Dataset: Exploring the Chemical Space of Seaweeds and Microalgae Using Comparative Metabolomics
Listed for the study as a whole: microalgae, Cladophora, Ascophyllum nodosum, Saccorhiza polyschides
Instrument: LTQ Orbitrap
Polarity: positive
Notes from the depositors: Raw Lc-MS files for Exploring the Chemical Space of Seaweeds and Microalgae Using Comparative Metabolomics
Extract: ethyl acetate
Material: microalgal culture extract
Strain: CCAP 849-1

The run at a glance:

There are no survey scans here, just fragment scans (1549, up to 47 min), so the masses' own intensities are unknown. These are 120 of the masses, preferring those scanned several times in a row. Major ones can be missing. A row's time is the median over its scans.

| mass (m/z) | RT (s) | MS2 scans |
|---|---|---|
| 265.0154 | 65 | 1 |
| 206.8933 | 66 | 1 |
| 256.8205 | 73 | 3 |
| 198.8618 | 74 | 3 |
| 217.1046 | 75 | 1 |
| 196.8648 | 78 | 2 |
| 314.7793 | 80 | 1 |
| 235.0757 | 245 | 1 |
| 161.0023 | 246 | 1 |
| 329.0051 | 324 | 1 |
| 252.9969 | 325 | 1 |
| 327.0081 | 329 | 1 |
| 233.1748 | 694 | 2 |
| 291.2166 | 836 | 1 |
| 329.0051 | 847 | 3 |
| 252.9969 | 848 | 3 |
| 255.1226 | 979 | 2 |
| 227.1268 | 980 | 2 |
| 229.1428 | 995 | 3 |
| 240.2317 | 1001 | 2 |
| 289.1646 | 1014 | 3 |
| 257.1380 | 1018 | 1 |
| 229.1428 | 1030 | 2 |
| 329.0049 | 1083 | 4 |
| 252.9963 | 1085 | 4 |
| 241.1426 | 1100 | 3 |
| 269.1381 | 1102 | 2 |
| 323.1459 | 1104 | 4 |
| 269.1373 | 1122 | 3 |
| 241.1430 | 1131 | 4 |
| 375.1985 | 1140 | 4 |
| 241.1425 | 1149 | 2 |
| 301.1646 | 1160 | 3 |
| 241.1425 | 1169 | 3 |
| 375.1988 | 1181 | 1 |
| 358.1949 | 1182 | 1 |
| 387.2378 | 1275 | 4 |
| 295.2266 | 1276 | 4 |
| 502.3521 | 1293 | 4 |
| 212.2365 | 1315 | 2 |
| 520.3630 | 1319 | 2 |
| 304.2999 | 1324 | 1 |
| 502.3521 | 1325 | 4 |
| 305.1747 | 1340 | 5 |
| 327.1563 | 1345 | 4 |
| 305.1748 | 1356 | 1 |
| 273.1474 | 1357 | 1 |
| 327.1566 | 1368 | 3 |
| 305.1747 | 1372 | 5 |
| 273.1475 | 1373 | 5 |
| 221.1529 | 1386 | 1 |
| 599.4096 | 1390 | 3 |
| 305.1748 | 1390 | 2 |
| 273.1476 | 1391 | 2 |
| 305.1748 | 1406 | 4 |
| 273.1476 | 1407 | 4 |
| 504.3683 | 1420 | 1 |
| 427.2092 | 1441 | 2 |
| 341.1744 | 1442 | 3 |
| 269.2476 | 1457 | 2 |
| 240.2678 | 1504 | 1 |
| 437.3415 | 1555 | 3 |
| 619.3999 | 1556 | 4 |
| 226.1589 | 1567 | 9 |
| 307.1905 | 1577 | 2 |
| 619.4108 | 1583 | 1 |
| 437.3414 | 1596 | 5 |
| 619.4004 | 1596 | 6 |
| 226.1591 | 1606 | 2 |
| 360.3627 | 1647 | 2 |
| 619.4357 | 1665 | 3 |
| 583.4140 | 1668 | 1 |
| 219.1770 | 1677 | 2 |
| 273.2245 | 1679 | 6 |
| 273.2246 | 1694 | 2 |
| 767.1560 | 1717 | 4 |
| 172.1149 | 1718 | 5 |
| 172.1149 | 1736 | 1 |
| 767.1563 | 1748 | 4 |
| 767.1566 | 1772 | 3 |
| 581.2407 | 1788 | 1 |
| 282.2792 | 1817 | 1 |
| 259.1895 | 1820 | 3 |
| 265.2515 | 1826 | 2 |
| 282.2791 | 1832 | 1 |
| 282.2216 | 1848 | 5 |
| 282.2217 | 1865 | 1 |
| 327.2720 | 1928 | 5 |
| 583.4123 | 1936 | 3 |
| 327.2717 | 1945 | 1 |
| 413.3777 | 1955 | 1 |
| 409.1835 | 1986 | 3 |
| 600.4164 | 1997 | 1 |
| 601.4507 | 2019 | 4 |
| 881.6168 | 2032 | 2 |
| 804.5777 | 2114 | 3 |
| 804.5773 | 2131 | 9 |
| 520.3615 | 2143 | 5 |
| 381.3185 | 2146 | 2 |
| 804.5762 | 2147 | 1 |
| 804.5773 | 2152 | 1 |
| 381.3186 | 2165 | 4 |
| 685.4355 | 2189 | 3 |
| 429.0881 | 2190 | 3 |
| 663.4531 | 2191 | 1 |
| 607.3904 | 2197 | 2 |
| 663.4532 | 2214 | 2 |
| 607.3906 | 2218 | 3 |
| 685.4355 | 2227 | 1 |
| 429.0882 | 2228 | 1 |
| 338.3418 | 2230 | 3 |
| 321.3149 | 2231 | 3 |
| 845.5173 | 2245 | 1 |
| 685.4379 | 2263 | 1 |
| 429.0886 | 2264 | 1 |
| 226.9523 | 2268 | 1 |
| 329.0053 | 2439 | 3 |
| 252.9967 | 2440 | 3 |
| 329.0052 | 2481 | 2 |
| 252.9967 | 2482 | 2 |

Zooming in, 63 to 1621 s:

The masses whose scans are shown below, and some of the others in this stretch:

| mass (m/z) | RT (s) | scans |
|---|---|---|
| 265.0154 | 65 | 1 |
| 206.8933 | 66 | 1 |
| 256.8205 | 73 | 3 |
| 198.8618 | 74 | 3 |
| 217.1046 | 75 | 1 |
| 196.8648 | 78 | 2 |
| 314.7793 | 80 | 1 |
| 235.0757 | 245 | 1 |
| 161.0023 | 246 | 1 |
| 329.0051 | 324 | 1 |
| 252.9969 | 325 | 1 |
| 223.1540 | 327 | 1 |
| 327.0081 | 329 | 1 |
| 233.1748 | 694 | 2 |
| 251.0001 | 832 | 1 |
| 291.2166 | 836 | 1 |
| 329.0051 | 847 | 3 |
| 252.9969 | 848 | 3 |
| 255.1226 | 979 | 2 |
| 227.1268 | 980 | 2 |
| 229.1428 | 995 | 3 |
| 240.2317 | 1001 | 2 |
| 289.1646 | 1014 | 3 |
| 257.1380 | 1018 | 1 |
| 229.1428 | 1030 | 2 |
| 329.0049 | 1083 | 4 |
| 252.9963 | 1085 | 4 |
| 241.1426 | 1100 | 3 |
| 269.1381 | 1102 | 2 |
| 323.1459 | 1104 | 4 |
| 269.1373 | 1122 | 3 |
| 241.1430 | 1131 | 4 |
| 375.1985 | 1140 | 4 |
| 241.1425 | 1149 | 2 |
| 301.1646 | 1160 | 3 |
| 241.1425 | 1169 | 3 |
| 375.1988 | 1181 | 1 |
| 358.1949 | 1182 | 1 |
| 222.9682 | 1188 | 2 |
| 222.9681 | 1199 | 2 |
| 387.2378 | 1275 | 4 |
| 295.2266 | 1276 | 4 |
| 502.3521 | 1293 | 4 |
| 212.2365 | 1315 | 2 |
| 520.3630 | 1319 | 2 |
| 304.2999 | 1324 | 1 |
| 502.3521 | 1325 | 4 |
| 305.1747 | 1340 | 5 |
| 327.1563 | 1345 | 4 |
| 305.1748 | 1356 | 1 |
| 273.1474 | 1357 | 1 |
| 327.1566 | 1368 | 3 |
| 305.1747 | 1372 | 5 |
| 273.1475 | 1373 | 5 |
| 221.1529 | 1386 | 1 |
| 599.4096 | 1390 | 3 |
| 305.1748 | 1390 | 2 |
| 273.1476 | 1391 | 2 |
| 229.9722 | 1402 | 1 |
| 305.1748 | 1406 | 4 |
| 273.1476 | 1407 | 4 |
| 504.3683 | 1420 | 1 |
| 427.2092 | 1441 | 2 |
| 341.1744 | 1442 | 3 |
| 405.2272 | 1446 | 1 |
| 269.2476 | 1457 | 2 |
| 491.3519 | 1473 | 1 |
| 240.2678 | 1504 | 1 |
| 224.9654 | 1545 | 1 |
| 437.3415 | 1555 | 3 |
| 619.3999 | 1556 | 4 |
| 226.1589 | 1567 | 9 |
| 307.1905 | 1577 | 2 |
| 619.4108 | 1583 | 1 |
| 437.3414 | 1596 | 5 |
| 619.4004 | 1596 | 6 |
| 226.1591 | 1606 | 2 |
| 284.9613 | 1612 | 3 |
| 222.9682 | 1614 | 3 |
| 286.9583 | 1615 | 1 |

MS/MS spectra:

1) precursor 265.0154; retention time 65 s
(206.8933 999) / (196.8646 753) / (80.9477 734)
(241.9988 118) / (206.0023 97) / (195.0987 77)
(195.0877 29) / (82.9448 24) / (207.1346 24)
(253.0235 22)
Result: Likely inorganic or metal-containing ion. (p = 0.65)

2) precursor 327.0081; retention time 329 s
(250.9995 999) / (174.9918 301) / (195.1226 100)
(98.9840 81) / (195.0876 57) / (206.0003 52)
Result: Ion C9H19Cl3O4P+, likely [M+H]+ of C9H18Cl3O4P; structure open. (p = 0.72)

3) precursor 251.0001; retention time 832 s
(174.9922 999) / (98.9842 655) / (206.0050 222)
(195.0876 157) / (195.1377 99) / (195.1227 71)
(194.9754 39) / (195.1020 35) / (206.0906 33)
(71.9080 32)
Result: Ion formula probably C6H14Cl2O4P+. (p = 0.66).
Possible structures for C6H13Cl2O4P [M+H]+ (probability): Bis-(1-chloro-2-propyl) phosphate, CC(CCl)OP(=O)(O)OC(C)CCl: 32%; other: 68%

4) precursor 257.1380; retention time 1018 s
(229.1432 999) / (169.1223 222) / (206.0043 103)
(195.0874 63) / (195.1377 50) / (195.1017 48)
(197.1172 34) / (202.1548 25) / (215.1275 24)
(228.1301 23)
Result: Candidate ion formulas, none certain: C13H21O5+, score 0.48. Mass differences fit CO to 229.1432. Low-mass fragments fit 169.1223 C10H17O2+.

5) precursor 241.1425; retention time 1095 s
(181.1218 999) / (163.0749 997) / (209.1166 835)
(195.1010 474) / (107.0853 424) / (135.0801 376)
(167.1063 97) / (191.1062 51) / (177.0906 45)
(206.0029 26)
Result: Mass differences fit CH4O to 209.1166, C2H4O2 to 181.1218. Low-mass fragments fit 135.0801 C9H11O+, 107.0853 C8H11+.

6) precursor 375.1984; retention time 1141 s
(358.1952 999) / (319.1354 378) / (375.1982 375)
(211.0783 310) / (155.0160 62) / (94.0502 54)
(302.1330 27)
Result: Ion C22H31O3S+, likely [M+H]+ of C22H30O3S; structure open. (p = 0.74). Likely class: Benzene and substituted derivatives.
Peak assignments: 155.0160 = C7H7O2S+; 211.0783 = C11H15O2S+; 319.1354 = C18H23O3S+ loss of C4H8; 358.1952 = C22H30O2S+•; 375.1982 = C22H31O3S+ precursor
Possible structures for C22H30O3S [M+H]+ (probability): Cc1cc(O)c(C(C)(C)C)cc1S(=O)c1cc(C(C)(C)C)c(O)cc1C: 30%; Cc1cc(S(=O)c2cc(C)c(O)c(C(C)(C)C)c2)cc(C(C)(C)C)c1O: 18%; other: 52%

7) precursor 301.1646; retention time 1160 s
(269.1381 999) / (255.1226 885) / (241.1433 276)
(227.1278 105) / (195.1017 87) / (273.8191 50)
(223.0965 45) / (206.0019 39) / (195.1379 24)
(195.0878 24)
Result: Ion C15H25O6+, likely [M+H]+ of C15H24O6; structure open. (p = 0.87).
Peak assignments: 223.0965 = C12H15O4+; 227.1278 = C12H19O4+ loss of C3H6O2; 241.1433 = C13H21O4+ loss of C2H4O2; 255.1226 = C13H19O5+ loss of C2H6O; 269.1381 = C14H21O5+ loss of CH4O

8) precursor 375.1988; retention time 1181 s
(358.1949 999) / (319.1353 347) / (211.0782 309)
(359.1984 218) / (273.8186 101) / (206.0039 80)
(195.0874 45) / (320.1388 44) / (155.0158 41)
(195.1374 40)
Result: Ion C22H31O3S+, likely [M+H]+ of C22H30O3S; structure open.

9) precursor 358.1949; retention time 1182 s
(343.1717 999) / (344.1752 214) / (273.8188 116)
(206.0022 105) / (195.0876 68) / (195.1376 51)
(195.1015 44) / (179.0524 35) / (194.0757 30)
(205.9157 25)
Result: Candidate ion formulas, none certain: C20H28N3OS+, score 0.12.

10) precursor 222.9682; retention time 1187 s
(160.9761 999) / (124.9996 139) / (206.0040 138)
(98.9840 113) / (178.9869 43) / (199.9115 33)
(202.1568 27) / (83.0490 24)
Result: The ion is C4H10Cl2O4P+. May be an in-source fragment. (p = 0.98)

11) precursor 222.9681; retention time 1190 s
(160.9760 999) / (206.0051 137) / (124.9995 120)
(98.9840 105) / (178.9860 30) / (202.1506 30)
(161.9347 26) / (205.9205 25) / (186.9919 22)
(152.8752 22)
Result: The ion is C4H10Cl2O4P+. May be an in-source fragment. (p = 0.98)

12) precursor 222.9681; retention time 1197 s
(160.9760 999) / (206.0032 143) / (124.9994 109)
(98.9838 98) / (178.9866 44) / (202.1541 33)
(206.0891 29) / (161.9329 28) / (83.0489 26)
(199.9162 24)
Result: The ion is C4H10Cl2O4P+. May be an in-source fragment. (p = 0.98)

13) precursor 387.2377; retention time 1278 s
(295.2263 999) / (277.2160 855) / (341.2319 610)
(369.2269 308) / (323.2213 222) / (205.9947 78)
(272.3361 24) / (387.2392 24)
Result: Ion C20H35O7+, likely [M+H]+ of C20H34O7; structure open. (p = 0.91).
Peak assignments: 277.2160 = C18H29O2+; 295.2263 = C18H31O3+ loss of C2H4O4; 323.2213 = C19H31O4+ loss of CH2O2 + H2O; 341.2319 = C19H33O5+ loss of CH2O2; 369.2269 = C20H33O6+ loss of H2O; 387.2392 = C20H35O7+ precursor

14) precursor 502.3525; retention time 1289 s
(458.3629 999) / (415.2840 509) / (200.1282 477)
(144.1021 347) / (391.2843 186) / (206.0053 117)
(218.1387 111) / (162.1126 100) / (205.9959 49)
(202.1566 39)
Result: Candidate ion formulas, none certain: C30H48NO5+, score 0.72. Assuming C30H48NO5+: fragments: 458.3629 C29H48NO3+, 415.2840 C26H39O4+, 391.2843 C24H39O4+, 218.1387 C10H20NO4+, 200.1282 C10H18NO3+, 162.1126 C7H16NO3+, 144.1021 C7H14NO2+. Mass differences fit CO2 to 458.3629.

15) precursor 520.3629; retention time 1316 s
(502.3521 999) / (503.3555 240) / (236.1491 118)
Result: Level 4: C30H50NO6+.
Peak assignments: 236.1491 = C10H22NO5+; 502.3521 = C30H48NO5+ loss of H2O

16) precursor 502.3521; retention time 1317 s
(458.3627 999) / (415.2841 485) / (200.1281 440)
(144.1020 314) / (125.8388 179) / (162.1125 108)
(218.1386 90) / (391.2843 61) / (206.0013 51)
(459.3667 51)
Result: Candidate ion formulas, none certain: C30H48NO5+, score 0.47. Mass differences fit CO2 to 458.3627. Low-mass fragments fit 162.1125 C7H16NO3+, 144.1020 C7H14NO2+.

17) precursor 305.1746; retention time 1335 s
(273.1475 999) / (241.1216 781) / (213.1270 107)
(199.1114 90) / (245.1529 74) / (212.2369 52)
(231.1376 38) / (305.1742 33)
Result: The ion is C18H25O4+. (p = 1.00).
Peak assignments: 199.1114 = C14H15O+; 213.1270 = C15H17O+ loss of C3H8O3; 241.1216 = C16H17O2+; 245.1529 = C16H21O2+ loss of C2H4O2; 273.1475 = C17H21O3+ loss of CH4O; 305.1742 = C18H25O4+ precursor

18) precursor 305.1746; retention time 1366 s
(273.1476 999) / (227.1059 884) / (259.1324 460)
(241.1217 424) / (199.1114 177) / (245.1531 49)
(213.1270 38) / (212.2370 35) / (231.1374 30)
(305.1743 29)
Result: The ion is C18H25O4+. (p = 1.00).
Peak assignments: 199.1114 = C14H15O+; 227.1059 = C15H15O2+; 241.1217 = C16H17O2+; 245.1531 = C16H21O2+ loss of C2H4O2; 259.1324 = C16H19O3+ loss of C2H6O; 273.1476 = C17H21O3+ loss of CH4O; 305.1743 = C18H25O4+ precursor

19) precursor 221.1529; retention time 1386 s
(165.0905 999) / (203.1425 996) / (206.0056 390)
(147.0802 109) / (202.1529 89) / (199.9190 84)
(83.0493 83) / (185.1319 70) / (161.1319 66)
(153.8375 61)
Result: Mass differences fit H2O to 203.1425, C4H8 to 165.0905. Low-mass fragments fit 147.0802 C10H11O+, 83.0493 C5H7O+.

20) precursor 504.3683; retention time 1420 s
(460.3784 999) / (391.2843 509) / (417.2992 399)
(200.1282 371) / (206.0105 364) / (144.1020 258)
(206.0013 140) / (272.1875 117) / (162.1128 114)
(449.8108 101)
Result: Ion C30H50NO5+, likely [M+H]+ of C30H49NO5; structure open. (p = 0.73).
Peak assignments: 144.1020 = C7H14NO2+; 162.1128 = C7H16NO3+; 200.1282 = C10H18NO3+; 391.2843 = C24H39O4+; 417.2992 = C26H41O4+ loss of C4H9NO; 460.3784 = C29H50NO3+ loss of CO2

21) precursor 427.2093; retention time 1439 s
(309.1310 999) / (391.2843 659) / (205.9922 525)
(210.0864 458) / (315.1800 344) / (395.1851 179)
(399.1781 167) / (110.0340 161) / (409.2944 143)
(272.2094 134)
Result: Ion formula probably C23H32NaO6+. This ion alone may not settle the call.

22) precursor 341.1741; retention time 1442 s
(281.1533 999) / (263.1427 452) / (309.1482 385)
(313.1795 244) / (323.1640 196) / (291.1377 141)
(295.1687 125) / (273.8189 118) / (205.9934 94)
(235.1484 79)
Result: Ion formula probably C21H25O4+. (p = 0.61).
Peak assignments: 235.1484 = C18H19+; 263.1427 = C19H19O+ loss of C2H6O3; 281.1533 = C19H21O2+ loss of C2H4O2; 291.1377 = C20H19O2+; 295.1687 = C20H23O2+ loss of CH2O2; 309.1482 = C20H21O3+ loss of CH4O; 313.1795 = C20H25O3+ loss of CO; 323.1640 = C21H23O3+ loss of H2O

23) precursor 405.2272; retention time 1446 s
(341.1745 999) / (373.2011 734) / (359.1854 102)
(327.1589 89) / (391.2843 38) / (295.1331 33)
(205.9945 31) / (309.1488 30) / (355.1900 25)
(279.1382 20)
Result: Ion C23H33O6+, likely [M+H]+ of C23H32O6; structure open. (p = 0.86).
Peak assignments: 327.1589 = C20H23O4+; 341.1745 = C21H25O4+; 359.1854 = C21H27O5+ loss of C2H6O; 373.2011 = C22H29O5+ loss of CH4O
Possible structures for C23H32O6 [M+H]+ (probability): COCc1cc(C(C)(C)c2cc(COC)c(O)c(COC)c2)cc(COC)c1O: 37%; COCc1cc(CC(C)c2cc(COC)c(O)c(COC)c2)cc(COC)c1O: 5%; CCC(c1cc(COC)c(O)c(COC)c1)c1cc(COC)c(O)c(COC)c1: 4%; other: 54%

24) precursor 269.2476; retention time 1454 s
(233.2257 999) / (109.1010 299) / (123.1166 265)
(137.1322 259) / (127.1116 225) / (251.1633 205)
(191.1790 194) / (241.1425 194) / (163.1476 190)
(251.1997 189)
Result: Ion C17H33O2+, likely [M+H]+ of C17H32O2; structure open. (p = 0.91).
Peak assignments: 109.1010 = C8H13+; 123.1166 = C9H15+; 127.1116 = C8H15O+; 137.1322 = C10H17+; 191.1790 = C14H23+; 233.2257 = C17H29+ loss of 2 H2O
Possible structures for C17H32O2 [M+H]+ (probability): CC1CC(C(C)(C)C2CCC(O)C(C)C2)CCC1O: 7%; CC(O)CC1C(C)(O)CCC2C(C)(C)CCCC21C: 6%; CCC1(O)CCC2C(C)(C)CCCC2(C)C1CCO: 3%; other: 84%

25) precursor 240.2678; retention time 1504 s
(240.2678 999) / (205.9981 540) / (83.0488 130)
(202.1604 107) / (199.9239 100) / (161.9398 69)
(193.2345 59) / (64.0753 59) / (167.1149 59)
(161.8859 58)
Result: Unknown.

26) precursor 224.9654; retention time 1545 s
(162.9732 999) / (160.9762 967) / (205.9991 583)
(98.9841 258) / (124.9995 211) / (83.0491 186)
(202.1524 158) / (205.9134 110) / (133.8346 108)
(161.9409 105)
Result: Likely inorganic or metal-containing ion. (p = 0.80)

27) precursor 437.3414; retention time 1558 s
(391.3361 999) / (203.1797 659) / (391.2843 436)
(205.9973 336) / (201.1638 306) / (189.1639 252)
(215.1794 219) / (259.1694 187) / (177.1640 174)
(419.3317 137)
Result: The ion is C30H45O2+. May be an in-source fragment. (p = 1.00).
Peak assignments: 177.1640 = C13H21+; 189.1639 = C14H21+; 201.1638 = C15H21+; 203.1797 = C15H23+; 215.1794 = C16H23+; 259.1694 = C17H23O2+; 391.3361 = C29H43+ loss of CH2O2; 419.3317 = C30H43O+ loss of H2O

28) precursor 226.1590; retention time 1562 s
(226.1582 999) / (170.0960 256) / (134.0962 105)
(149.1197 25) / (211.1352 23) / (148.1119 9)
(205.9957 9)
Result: The ion is C16H20N+. (p = 1.00).
Peak assignments: 134.0962 = C9H12N+ loss of C7H8; 170.0960 = C12H12N+ loss of C4H8; 226.1582 = C16H20N+ precursor

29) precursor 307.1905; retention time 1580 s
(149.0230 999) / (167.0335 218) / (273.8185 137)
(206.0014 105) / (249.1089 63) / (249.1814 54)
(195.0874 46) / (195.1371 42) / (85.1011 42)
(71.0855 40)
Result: Ion C18H27O4+, likely [M+H]+ of C18H26O4; structure open. (p = 0.98).
Peak assignments: 71.0855 = C5H11+; 85.1011 = C6H13+; 149.0230 = C8H5O3+; 167.0335 = C8H7O4+; 195.1371 = C12H19O2+

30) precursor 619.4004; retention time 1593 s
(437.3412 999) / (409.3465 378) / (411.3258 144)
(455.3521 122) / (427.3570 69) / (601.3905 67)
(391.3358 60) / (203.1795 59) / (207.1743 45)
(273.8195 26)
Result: Ion C39H55O6+, likely [M+H]+ of C39H54O6; structure open. (p = 0.92). Likely class: Prenol lipids.
Peak assignments: 203.1795 = C15H23+; 207.1743 = C14H23O+; 391.3358 = C29H43+; 409.3465 = C29H45O+; 411.3258 = C28H43O2+; 427.3570 = C29H47O2+; 437.3412 = C30H45O2+; 455.3521 = C30H47O3+; 601.3905 = C39H53O5+ loss of H2O
Possible structures for C39H54O6 [M+H]+ (probability): CC1CCC2(C(=O)O)CCC3(C)C(=CCC4C5(C)CC(O)C(OC(=O)C=Cc6ccc(O)cc6)C(C)(C)C5CCC43C)C2C1C: 16%; 3-O-cis-Coumaroylmaslinic acid, CC1(C)CCC2(C(=O)O)CCC3(C)C(=CCC4C5(C)CC(O)C(OC(=O)C=Cc6ccc(O)cc6)C(C)(C)C5CCC43C)C2C1: 10%; coumaroylhederagenin, CC1(C)CCC2(C(=O)O)CCC3(C)C(=CCC4C5(C)CCC(O)C(C)(COC(=O)C=Cc6ccc(O)cc6)C5CCC43C)C2C1: 5%; other: 69%

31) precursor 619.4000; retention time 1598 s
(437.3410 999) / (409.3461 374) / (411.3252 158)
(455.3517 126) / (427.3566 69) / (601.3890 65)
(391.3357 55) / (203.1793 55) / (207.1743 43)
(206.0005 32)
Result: Ion C39H55O6+, likely [M+H]+ of C39H54O6; structure open. (p = 0.92). Likely class: Prenol lipids.
Peak assignments: 203.1793 = C15H23+; 207.1743 = C14H23O+; 391.3357 = C29H43+; 409.3461 = C29H45O+; 411.3252 = C28H43O2+; 427.3566 = C29H47O2+; 437.3410 = C30H45O2+; 455.3517 = C30H47O3+; 601.3890 = C39H53O5+ loss of H2O
Possible structures for C39H54O6 [M+H]+ (probability): CC1CCC2(C(=O)O)CCC3(C)C(=CCC4C5(C)CC(O)C(OC(=O)C=Cc6ccc(O)cc6)C(C)(C)C5CCC43C)C2C1C: 16%; 3-O-cis-Coumaroylmaslinic acid, CC1(C)CCC2(C(=O)O)CCC3(C)C(=CCC4C5(C)CC(O)C(OC(=O)C=Cc6ccc(O)cc6)C(C)(C)C5CCC43C)C2C1: 10%; coumaroylhederagenin, CC1(C)CCC2(C(=O)O)CCC3(C)C(=CCC4C5(C)CCC(O)C(C)(COC(=O)C=Cc6ccc(O)cc6)C5CCC43C)C2C1: 5%; other: 69%

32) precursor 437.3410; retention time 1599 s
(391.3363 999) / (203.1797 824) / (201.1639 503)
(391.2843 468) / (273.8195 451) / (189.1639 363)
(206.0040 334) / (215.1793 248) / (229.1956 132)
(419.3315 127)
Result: The ion is C30H45O2+. May be an in-source fragment. (p = 1.00).
Peak assignments: 189.1639 = C14H21+; 201.1639 = C15H21+; 203.1797 = C15H23+; 215.1793 = C16H23+; 229.1956 = C17H25+; 391.3363 = C29H43+ loss of CH2O2; 419.3315 = C30H43O+ loss of H2O

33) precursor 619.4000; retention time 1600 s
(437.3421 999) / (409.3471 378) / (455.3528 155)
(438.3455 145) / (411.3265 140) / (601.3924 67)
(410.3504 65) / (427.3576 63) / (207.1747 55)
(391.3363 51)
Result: Ion C39H55O6+, likely [M+H]+ of C39H54O6; structure open. (p = 0.92).
Peak assignments: 207.1747 = C14H23O+; 391.3363 = C29H43+; 409.3471 = C29H45O+; 411.3265 = C28H43O2+; 427.3576 = C29H47O2+; 437.3421 = C30H45O2+; 455.3528 = C30H47O3+
Possible structures for C39H54O6 [M+H]+ (probability): CC1CCC2(C(=O)O)CCC3(C)C(=CCC4C5(C)CC(O)C(OC(=O)C=Cc6ccc(O)cc6)C(C)(C)C5CCC43C)C2C1C: 16%; 3-O-cis-Coumaroylmaslinic acid, CC1(C)CCC2(C(=O)O)CCC3(C)C(=CCC4C5(C)CC(O)C(OC(=O)C=Cc6ccc(O)cc6)C(C)(C)C5CCC43C)C2C1: 10%; coumaroylhederagenin, CC1(C)CCC2(C(=O)O)CCC3(C)C(=CCC4C5(C)CCC(O)C(C)(COC(=O)C=Cc6ccc(O)cc6)C5CCC43C)C2C1: 5%; other: 69%

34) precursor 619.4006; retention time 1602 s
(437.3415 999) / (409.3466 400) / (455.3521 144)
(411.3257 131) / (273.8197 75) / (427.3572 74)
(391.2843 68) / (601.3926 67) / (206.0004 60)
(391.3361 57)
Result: Ion C39H55O6+, likely [M+H]+ of C39H54O6; structure open. (p = 0.92).
Peak assignments: 391.2843 = C24H39O4+; 391.3361 = C29H43+; 409.3466 = C29H45O+; 411.3257 = C28H43O2+; 427.3572 = C29H47O2+; 437.3415 = C30H45O2+; 455.3521 = C30H47O3+
Possible structures for C39H54O6 [M+H]+ (probability): CC1CCC2(C(=O)O)CCC3(C)C(=CCC4C5(C)CC(O)C(OC(=O)C=Cc6ccc(O)cc6)C(C)(C)C5CCC43C)C2C1C: 16%; 3-O-cis-Coumaroylmaslinic acid, CC1(C)CCC2(C(=O)O)CCC3(C)C(=CCC4C5(C)CC(O)C(OC(=O)C=Cc6ccc(O)cc6)C(C)(C)C5CCC43C)C2C1: 10%; coumaroylhederagenin, CC1(C)CCC2(C(=O)O)CCC3(C)C(=CCC4C5(C)CCC(O)C(C)(COC(=O)C=Cc6ccc(O)cc6)C5CCC43C)C2C1: 5%; other: 69%

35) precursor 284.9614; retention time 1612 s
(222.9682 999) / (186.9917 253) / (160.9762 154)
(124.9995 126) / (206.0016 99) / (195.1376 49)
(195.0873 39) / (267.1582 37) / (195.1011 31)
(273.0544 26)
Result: [M+H]+ of C6H12Cl3O4P; a weak lead is Tris(2-chloroethyl) phosphate, O=P(OCCCl)(OCCCl)OCCCl or something close to it. (p = 0.54).
Possible structures for C6H12Cl3O4P [M+H]+ (probability): Tris(2-chloroethyl) phosphate, O=P(OCCCl)(OCCCl)OCCCl: 41%; other: 59%

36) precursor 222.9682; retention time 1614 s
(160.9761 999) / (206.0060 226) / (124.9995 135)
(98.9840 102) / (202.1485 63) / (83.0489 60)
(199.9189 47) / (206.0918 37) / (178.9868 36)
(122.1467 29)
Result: The ion is C4H10Cl2O4P+. May be an in-source fragment. (p = 0.95)

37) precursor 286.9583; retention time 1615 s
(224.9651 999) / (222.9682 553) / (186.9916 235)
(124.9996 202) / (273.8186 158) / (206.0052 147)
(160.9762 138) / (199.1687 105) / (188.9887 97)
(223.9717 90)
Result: Ion formula probably C6H13Cl3O4P+. What was isolated is the M+2 isotope of that ion.

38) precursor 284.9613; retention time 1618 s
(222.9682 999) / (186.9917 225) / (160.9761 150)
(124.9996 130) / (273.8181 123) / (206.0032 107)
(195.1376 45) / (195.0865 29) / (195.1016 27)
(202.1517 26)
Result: [M+H]+ of C6H12Cl3O4P; a weak lead is Tris(2-chloroethyl) phosphate, O=P(OCCCl)(OCCCl)OCCCl or something close to it. (p = 0.54).
Possible structures for C6H12Cl3O4P [M+H]+ (probability): Tris(2-chloroethyl) phosphate, O=P(OCCCl)(OCCCl)OCCCl: 41%; other: 59%

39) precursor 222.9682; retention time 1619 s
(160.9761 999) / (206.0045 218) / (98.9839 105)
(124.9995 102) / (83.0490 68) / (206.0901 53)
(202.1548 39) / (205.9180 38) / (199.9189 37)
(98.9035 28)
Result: The ion is C4H10Cl2O4P+. May be an in-source fragment. (p = 0.95)

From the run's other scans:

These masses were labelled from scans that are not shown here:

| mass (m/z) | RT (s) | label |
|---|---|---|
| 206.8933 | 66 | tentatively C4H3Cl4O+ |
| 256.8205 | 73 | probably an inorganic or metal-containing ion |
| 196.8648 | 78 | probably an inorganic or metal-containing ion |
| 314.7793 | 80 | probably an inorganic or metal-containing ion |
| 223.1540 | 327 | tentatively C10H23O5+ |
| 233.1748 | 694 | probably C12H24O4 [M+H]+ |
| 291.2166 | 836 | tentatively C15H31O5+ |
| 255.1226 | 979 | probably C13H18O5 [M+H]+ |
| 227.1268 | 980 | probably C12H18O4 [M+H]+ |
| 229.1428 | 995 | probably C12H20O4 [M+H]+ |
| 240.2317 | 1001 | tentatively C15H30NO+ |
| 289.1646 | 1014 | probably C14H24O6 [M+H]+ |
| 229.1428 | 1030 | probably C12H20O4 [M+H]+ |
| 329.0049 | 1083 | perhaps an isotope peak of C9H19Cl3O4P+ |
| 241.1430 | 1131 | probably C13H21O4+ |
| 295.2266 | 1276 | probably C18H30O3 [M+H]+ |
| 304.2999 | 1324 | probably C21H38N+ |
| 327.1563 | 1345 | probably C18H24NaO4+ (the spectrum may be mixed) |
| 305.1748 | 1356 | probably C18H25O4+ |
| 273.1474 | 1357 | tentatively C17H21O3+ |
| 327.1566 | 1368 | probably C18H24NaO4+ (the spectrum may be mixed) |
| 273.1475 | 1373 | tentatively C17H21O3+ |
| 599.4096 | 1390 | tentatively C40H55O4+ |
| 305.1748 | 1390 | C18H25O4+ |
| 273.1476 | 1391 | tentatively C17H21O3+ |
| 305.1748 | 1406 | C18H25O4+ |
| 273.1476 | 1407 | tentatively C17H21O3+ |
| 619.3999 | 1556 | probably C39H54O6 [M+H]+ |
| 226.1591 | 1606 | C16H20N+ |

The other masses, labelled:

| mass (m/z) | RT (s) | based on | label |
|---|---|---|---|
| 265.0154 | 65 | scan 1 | probably an inorganic or metal-containing ion |
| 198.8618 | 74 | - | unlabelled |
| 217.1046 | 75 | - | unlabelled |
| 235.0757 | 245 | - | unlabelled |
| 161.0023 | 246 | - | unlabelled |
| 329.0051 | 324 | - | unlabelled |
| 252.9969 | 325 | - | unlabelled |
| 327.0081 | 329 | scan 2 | probably C9H18Cl3O4P [M+H]+ |
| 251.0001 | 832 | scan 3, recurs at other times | tentatively C6H14Cl2O4P+ (perhaps background, or a peak's tail) |
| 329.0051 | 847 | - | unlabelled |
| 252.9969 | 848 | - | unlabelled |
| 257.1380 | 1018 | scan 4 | unlabelled |
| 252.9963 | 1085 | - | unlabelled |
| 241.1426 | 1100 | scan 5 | unlabelled |
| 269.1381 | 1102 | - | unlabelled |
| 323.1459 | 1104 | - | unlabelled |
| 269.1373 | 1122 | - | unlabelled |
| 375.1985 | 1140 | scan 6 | probably C22H30O3S [M+H]+ |
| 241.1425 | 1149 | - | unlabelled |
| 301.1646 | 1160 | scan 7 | probably C15H24O6 [M+H]+ |
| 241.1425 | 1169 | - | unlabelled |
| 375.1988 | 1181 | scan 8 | probably C22H30O3S [M+H]+ |
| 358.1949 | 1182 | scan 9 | unlabelled |
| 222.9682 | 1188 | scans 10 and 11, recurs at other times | probably C4H10Cl2O4P+ (perhaps background, or a peak's tail) |
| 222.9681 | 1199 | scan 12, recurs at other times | probably C4H10Cl2O4P+ (perhaps background, or a peak's tail) |
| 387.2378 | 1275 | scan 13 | probably C20H34O7 [M+H]+ |
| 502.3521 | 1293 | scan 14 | unlabelled |
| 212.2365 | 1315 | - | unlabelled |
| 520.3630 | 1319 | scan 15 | C30H50NO6+ |
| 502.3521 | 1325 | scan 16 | unlabelled |
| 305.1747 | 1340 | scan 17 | C18H25O4+ |
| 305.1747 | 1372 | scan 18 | C18H25O4+ |
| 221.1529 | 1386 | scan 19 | unlabelled |
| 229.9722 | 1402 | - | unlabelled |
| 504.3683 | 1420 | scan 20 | probably C30H49NO5 [M+H]+ |
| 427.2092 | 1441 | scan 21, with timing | probably [M+Na]+ of the molecule that gives 405.2272 (C23H32O6) |
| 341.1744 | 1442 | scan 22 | tentatively C21H25O4+ |
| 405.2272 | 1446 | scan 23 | probably C23H32O6 [M+H]+ |
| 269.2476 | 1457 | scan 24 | probably C17H32O2 [M+H]+ |
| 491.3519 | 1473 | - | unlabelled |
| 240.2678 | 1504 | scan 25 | unlabelled |
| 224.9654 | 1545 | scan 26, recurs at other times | probably an inorganic or metal-containing ion (perhaps background, or a peak's tail) |
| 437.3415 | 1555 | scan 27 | C30H45O2+ |
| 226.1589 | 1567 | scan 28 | C16H20N+ |
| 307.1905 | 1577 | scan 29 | probably C18H26O4 [M+H]+ |
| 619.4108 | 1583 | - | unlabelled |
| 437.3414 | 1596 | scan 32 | C30H45O2+ |
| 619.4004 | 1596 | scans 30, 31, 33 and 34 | probably C39H54O6 [M+H]+ |
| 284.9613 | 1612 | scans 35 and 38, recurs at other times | tentatively Tris(2-chloroethyl) phosphate or an isomer, C6H12Cl3O4P [M+H]+, usually a lab contaminant (perhaps background, or a peak's tail) |
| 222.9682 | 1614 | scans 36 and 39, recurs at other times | probably C4H10Cl2O4P+ (perhaps background, or a peak's tail) |
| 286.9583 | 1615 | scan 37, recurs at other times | perhaps an isotope peak of C6H13Cl3O4P+ (perhaps background, or a peak's tail) |

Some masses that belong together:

- At 1446 s, 2 masses probably come from one molecule, C23H32O6: 405.2272 [M+H]+ and 427.2092 [M+Na]+.